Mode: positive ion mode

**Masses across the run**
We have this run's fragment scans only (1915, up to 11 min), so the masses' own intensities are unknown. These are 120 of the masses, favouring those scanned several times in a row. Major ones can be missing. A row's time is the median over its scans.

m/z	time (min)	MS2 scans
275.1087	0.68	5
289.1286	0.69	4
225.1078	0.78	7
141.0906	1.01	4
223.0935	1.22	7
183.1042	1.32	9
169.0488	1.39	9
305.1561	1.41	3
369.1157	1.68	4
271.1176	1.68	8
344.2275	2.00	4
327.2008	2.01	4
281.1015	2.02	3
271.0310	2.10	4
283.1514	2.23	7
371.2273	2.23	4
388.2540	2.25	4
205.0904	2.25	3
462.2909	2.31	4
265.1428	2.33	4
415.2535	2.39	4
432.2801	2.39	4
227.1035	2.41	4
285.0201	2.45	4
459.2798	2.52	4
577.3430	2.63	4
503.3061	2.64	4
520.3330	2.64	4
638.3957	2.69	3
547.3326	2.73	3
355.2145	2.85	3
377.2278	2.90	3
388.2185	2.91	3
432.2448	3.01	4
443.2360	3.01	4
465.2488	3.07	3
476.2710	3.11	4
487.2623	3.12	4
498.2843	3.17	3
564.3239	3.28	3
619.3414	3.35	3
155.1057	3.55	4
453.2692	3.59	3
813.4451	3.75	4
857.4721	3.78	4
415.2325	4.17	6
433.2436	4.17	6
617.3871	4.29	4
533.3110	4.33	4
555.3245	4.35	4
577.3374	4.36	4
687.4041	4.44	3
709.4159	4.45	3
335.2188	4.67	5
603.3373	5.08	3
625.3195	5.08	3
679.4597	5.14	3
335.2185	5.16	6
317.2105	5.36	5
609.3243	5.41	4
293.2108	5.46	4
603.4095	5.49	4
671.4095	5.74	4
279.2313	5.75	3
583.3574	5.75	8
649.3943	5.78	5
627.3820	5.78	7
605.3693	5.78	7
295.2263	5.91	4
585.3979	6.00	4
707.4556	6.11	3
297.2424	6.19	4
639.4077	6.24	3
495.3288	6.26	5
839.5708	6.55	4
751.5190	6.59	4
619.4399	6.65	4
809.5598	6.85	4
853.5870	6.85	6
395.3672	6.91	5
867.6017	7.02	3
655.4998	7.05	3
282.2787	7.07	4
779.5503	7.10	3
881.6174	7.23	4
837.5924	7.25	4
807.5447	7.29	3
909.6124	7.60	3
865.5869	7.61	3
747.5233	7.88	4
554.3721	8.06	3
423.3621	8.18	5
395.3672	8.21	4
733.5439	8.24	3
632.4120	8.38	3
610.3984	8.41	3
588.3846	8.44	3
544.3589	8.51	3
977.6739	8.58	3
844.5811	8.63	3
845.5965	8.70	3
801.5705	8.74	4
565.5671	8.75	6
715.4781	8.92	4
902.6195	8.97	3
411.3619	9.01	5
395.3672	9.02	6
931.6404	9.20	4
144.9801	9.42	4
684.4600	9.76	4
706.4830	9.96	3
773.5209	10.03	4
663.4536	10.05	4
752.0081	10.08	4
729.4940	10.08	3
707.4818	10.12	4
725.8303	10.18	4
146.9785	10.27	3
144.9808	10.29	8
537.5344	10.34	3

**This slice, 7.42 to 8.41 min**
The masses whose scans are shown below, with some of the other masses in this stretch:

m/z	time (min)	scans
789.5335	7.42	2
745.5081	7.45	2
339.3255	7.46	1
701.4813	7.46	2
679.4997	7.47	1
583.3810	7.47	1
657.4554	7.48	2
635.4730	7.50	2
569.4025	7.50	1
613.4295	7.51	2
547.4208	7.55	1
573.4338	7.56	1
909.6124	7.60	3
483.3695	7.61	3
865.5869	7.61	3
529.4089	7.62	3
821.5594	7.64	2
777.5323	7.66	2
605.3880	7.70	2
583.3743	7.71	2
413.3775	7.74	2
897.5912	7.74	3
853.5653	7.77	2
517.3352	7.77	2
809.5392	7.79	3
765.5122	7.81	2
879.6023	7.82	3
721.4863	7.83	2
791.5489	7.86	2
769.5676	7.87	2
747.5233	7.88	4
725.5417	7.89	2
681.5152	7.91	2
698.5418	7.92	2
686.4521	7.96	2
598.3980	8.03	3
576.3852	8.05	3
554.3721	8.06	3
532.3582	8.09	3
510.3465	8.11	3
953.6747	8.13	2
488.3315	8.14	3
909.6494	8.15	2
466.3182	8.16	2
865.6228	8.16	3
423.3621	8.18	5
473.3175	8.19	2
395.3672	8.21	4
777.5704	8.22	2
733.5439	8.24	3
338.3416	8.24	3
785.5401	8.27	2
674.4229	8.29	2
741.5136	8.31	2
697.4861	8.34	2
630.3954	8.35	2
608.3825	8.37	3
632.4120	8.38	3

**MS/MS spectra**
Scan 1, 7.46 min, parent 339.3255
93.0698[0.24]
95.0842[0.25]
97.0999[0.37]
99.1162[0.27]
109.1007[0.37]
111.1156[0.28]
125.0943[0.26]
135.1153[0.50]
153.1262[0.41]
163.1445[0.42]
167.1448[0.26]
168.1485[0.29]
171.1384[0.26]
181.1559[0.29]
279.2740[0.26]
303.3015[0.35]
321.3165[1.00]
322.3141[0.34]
Composition C22H43O2+; not identified further.

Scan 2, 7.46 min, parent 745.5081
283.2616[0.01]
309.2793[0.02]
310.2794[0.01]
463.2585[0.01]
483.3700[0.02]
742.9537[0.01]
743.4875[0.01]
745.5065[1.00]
Composition C38H74NaO12+; not identified further. This scan alone may not settle the call.

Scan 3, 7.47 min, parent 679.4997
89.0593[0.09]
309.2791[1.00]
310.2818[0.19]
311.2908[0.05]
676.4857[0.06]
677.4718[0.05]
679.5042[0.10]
Best ion formula, uncertain: C36H71O11+. This ion alone may not settle the call.

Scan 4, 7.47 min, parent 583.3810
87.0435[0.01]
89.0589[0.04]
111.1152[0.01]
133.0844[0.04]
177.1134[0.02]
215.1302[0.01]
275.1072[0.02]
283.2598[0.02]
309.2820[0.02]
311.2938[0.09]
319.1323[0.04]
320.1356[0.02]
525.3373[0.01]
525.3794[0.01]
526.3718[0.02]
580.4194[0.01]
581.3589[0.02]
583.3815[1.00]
Fragments with one fitting formula: 89.0589 C4H9O2+, 87.0435 C4H7O2+. Commonly read as 89.0589 (polyethylene glycol unit), though other structures fit.

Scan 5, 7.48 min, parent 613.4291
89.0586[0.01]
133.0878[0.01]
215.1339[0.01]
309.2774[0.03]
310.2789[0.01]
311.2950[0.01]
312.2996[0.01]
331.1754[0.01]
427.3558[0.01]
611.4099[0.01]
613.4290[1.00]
C32H62NaO9+; most likely C32H62O9 as [M+Na]+. No structure assigned.

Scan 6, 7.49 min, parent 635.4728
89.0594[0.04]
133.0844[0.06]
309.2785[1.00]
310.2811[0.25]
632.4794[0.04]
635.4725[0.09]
Tentatively CCCCCCCCC=CCCCCCCCC(=O)OCCOCCOCCOCCOCCOCCOCCOCCO or a related isomer (C34H66O10, [M+H]+). Confidence 0.54.

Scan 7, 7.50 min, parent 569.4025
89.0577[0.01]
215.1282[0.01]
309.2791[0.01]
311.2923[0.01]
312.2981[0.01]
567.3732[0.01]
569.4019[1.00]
Best ion formula, uncertain: C30H58NaO8+. This scan alone may not settle the call.

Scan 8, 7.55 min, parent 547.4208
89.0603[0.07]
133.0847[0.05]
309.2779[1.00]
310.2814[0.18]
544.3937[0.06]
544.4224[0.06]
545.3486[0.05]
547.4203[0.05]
Tentatively CCCCCCCCC=CCCCCCCCC(=O)OCCOCCOCCOCCOCCOCCO or a related isomer (C30H58O8, [M+H]+). Confidence 0.52.

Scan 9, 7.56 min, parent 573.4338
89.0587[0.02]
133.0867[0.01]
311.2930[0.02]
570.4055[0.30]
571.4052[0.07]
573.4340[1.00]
Best ion formula, uncertain: C32H61O8+. This scan alone may not settle the call.

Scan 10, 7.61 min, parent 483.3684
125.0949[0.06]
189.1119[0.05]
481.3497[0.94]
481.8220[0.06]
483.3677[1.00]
Best ion formula, uncertain: C28H51O6+. This scan alone may not settle the call.

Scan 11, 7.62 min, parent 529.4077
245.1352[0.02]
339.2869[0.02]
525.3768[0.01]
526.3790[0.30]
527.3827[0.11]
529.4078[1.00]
Best ion formula, uncertain: C30H57O7+. This ion alone may not settle the call.

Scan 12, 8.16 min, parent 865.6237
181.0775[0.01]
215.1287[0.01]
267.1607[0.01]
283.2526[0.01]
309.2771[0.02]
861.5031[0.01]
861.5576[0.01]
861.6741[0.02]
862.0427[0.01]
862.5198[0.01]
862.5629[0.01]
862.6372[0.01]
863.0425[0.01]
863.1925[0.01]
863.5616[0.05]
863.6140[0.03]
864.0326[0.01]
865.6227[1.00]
Best ion formula, uncertain: C44H90NaO14+. This ion alone may not settle the call.

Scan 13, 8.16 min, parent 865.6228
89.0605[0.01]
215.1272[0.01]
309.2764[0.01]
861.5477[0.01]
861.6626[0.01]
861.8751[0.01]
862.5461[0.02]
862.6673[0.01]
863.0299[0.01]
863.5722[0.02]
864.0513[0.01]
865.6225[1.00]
Best ion formula, uncertain: C44H90NaO14+. This ion alone may not settle the call.

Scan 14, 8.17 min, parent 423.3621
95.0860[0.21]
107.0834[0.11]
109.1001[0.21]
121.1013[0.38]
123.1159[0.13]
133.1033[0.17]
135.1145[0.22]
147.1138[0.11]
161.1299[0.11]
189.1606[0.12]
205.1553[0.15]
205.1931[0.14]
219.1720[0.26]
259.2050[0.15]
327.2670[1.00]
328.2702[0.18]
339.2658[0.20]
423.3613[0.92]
Fragments: 327.2670 C23H35O+, 121.1013 C9H13+, 95.0860 C7H11+. C30H47O+; most likely C30H46O as [M+H]+. No structure assigned. Confidence 0.82.

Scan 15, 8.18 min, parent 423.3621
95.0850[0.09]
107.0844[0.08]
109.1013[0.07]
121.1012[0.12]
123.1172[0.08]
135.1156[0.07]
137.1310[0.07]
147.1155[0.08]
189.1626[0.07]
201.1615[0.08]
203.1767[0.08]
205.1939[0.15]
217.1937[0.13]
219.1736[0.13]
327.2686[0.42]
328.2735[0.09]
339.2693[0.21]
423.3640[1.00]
Fragments with one fitting formula: 147.1155 C11H15+, 135.1156 C10H15+, 121.1012 C9H13+, 107.0844 C8H11+, 95.0850 C7H11+.

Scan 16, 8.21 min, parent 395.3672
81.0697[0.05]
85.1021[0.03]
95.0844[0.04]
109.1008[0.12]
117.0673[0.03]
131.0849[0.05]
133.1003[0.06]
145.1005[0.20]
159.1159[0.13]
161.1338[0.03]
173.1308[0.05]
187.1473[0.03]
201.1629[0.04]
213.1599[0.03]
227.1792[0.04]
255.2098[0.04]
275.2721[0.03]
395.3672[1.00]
Best ion formula, uncertain: C29H47+. Confidence 0.88.
Chance of each structure:
- 0.19 Ikshusterol, CCC(CCC(C)C1CCC2C3C(O)C=C4CC(O)CCC4(C)C3CCC12C)C(C)C as [M+H-2H2O]+
- 0.04 Stigmast-4-ene-3,6-diol, CCC(CCC(C)C1CCC2C3CC(O)C4=CC(O)CCC4(C)C3CCC12C)C(C)C as [M+H-2H2O]+
- 0.04 CCC(CCC(C)C1CCC2C3C=CC4=CC=CCC4(C)C3CCC12C)C(C)C as [M+H]+
- 0.73 something else

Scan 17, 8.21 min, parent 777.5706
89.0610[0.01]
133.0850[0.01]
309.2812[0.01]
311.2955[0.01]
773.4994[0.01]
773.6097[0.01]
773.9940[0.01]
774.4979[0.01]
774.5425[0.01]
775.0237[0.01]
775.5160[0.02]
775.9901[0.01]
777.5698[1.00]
Composition C40H82NaO12+; not identified further. This ion alone may not settle the call.

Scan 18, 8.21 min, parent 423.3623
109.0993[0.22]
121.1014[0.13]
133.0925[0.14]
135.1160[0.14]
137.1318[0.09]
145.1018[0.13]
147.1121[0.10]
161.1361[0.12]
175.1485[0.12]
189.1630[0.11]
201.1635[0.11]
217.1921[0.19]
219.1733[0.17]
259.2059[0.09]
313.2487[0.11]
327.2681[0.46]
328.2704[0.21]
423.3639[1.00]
Fragments with one fitting formula: 147.1121 C6H15N2O2+, 137.1318 C10H17+, 135.1160 C10H15+.

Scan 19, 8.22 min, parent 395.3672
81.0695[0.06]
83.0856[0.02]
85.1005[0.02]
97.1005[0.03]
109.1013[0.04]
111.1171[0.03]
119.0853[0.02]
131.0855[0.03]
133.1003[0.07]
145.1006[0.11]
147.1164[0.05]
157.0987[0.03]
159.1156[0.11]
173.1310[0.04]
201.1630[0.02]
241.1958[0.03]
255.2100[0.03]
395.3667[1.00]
Best ion formula, uncertain: C29H47+. Confidence 0.88. Likely class: Steroids and steroid derivatives.
Chance of each structure:
- 0.19 Ikshusterol, CCC(CCC(C)C1CCC2C3C(O)C=C4CC(O)CCC4(C)C3CCC12C)C(C)C as [M+H-2H2O]+
- 0.04 Stigmast-4-ene-3,6-diol, CCC(CCC(C)C1CCC2C3CC(O)C4=CC(O)CCC4(C)C3CCC12C)C(C)C as [M+H-2H2O]+
- 0.04 CCC(CCC(C)C1CCC2C3C=CC4=CC=CCC4(C)C3CCC12C)C(C)C as [M+H]+
- 0.73 something else

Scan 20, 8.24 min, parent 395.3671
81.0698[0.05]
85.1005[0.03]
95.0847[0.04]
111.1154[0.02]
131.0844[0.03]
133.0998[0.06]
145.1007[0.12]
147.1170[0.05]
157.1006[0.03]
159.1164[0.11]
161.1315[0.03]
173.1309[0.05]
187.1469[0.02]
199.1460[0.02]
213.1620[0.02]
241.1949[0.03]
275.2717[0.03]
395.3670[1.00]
Best ion formula, uncertain: C29H47+. Confidence 0.88. Likely class: Steroids and steroid derivatives.
Chance of each structure:
- 0.19 Ikshusterol, CCC(CCC(C)C1CCC2C3C(O)C=C4CC(O)CCC4(C)C3CCC12C)C(C)C as [M+H-2H2O]+
- 0.04 Stigmast-4-ene-3,6-diol, CCC(CCC(C)C1CCC2C3CC(O)C4=CC(O)CCC4(C)C3CCC12C)C(C)C as [M+H-2H2O]+
- 0.04 CCC(CCC(C)C1CCC2C3C=CC4=CC=CCC4(C)C3CCC12C)C(C)C as [M+H]+
- 0.73 something else

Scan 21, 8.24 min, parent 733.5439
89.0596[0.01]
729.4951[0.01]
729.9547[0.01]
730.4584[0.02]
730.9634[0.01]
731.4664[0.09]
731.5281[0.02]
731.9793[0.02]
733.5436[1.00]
Best ion formula, uncertain: C38H78NaO11+. This ion alone may not settle the call.

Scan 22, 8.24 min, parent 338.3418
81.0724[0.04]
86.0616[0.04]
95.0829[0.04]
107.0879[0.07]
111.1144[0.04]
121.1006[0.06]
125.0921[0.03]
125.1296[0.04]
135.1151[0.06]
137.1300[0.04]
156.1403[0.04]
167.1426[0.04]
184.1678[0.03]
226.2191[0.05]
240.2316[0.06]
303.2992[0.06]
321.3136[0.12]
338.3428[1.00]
Precursor loses NH3 to 321.3136. Fragments with one fitting formula: 167.1426 C11H19O+, 121.1006 C9H13+.

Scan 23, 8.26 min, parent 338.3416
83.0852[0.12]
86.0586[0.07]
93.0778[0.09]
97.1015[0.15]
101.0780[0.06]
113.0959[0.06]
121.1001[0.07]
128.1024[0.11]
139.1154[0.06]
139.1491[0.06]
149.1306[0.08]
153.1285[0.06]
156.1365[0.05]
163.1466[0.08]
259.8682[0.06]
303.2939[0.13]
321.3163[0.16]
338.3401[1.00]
Composition C22H44NO+; not identified further.

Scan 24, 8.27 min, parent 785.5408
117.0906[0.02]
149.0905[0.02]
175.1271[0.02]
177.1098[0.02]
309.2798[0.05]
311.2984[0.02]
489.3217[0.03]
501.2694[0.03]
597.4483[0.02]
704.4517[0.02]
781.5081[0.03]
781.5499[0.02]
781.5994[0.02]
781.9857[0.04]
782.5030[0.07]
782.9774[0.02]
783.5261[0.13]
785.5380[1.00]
Fragments with one fitting formula: 117.0906 C6H13O2+.

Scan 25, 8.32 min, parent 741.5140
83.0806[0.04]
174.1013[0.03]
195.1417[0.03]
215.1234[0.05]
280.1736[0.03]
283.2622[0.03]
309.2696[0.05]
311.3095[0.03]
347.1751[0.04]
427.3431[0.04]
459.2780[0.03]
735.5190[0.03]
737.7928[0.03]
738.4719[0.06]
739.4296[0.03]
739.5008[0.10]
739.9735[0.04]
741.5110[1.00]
Fragments with one fitting formula: 174.1013 C10H12N3+.

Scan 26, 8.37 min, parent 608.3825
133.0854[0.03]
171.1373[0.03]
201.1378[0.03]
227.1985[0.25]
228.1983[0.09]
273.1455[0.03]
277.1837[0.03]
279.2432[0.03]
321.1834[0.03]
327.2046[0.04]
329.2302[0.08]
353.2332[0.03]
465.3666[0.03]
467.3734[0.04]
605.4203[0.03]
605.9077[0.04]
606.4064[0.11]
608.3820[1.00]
Fragments with one fitting formula: 171.1373 C10H19O2+, 133.0854 C6H13O3+.

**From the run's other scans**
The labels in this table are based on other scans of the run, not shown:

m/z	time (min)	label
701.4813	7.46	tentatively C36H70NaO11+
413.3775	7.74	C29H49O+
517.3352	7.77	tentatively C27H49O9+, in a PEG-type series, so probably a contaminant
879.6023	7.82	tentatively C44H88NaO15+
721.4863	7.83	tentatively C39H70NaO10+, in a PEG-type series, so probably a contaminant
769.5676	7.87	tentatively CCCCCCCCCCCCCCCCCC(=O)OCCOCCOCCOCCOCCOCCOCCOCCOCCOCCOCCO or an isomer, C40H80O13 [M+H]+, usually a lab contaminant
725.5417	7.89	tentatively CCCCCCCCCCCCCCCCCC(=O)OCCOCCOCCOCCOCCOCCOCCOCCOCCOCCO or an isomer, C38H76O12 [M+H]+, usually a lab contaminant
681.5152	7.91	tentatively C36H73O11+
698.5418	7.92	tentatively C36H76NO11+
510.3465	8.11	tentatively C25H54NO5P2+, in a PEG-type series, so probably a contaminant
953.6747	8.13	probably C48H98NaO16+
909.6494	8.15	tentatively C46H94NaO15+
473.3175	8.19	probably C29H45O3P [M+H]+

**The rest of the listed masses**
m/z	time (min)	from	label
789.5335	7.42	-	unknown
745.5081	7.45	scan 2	probably C38H74NaO12+
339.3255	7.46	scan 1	probably C22H43O2+
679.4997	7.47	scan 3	tentatively C36H71O11+
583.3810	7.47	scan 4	unknown
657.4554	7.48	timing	probably [M+Na]+ of the molecule that gives 635.4730 (C34H66O10), usually a lab contaminant
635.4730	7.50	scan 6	tentatively CCCCCCCCC=CCCCCCCCC(=O)OCCOCCOCCOCCOCCOCCOCCOCCO or an isomer, C34H66O10 [M+H]+, usually a lab contaminant
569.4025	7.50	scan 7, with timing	probably [M+Na]+ of the molecule that gives 547.4208 (tentatively CCCCCCCCC=CCCCCCCCC(=O)OCCOCCOCCOCCOCCOCCO or an isomer), usually a lab contaminant
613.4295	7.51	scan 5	probably C32H62O9 [M+Na]+
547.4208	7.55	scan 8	tentatively CCCCCCCCC=CCCCCCCCC(=O)OCCOCCOCCOCCOCCOCCO or an isomer, C30H58O8 [M+H]+, usually a lab contaminant
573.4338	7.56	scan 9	tentatively C32H61O8+
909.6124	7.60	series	likely a PEG-type polymer or detergent, one of a series with steps of C2H4O
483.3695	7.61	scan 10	tentatively C28H51O6+
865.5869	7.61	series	likely a PEG-type polymer or detergent, one of a series with steps of C2H4O
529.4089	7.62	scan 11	tentatively C30H57O7+
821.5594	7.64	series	likely a PEG-type polymer or detergent, one of a series with steps of C2H4O
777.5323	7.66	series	likely a PEG-type polymer or detergent, one of a series with steps of C2H4O
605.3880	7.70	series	likely a PEG-type polymer or detergent, one of a series with steps of C2H4O
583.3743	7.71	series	likely a PEG-type polymer or detergent, one of a series with steps of C2H4O
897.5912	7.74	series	likely a PEG-type polymer or detergent, one of a series with steps of C2H4O
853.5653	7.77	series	likely a PEG-type polymer or detergent, one of a series with steps of C2H4O
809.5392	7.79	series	likely a PEG-type polymer or detergent, one of a series with steps of C2H4O
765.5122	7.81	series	likely a PEG-type polymer or detergent, one of a series with steps of C2H4O
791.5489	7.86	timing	probably [M+Na]+ of the molecule that gives 769.5676 (C40H80O13), usually a lab contaminant
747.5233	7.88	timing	probably [M+Na]+ of the molecule that gives 725.5417 (C38H76O12), usually a lab contaminant
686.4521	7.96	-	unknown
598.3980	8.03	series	likely a PEG-type polymer or detergent, one of a series with steps of C2H4O
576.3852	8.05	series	likely a PEG-type polymer or detergent, one of a series with steps of C2H4O
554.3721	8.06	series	likely a PEG-type polymer or detergent, one of a series with steps of C2H4O
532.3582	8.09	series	likely a PEG-type polymer or detergent, one of a series with steps of C2H4O
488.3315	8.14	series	likely a PEG-type polymer or detergent, one of a series with steps of C2H4O
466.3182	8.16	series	likely a PEG-type polymer or detergent, one of a series with steps of C2H4O
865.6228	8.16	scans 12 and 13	tentatively C44H90NaO14+
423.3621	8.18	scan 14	probably C30H46O [M+H]+
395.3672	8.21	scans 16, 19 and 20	tentatively C29H47+
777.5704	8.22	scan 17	probably C40H82NaO12+
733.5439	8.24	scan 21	tentatively C38H78NaO11+
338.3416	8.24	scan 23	probably C22H44NO+
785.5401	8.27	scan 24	unknown
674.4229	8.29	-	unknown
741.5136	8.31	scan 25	unknown
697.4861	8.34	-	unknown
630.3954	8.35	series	likely a PEG-type polymer or detergent, one of a series with steps of C2H4O
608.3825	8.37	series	likely a PEG-type polymer or detergent, one of a series with steps of C2H4O
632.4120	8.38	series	likely a PEG-type polymer or detergent, one of a series with steps of C2H4O

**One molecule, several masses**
- At 7.50 min, 2 masses probably come from one molecule, tentatively CCCCCCCCC=CCCCCCCCC(=O)OCCOCCOCCOCCOCCOCCOCCOCCO or an isomer (C34H66O10), usually a lab contaminant: 635.4730 [M+H]+ and 657.4554 [M+Na]+.
- At 7.55 min, 2 masses probably come from one molecule, tentatively CCCCCCCCC=CCCCCCCCC(=O)OCCOCCOCCOCCOCCOCCO or an isomer (C30H58O8), usually a lab contaminant: 547.4208 [M+H]+ and 569.4025 [M+Na]+.
- At 7.87 min, 2 masses probably come from one molecule, tentatively CCCCCCCCCCCCCCCCCC(=O)OCCOCCOCCOCCOCCOCCOCCOCCOCCOCCOCCO or an isomer (C40H80O13), usually a lab contaminant: 769.5676 [M+H]+ and 791.5489 [M+Na]+.
- At 7.89 min, 2 masses probably come from one molecule, tentatively CCCCCCCCCCCCCCCCCC(=O)OCCOCCOCCOCCOCCOCCOCCOCCOCCOCCO or an isomer (C38H76O12), usually a lab contaminant: 725.5417 [M+H]+ and 747.5233 [M+Na]+.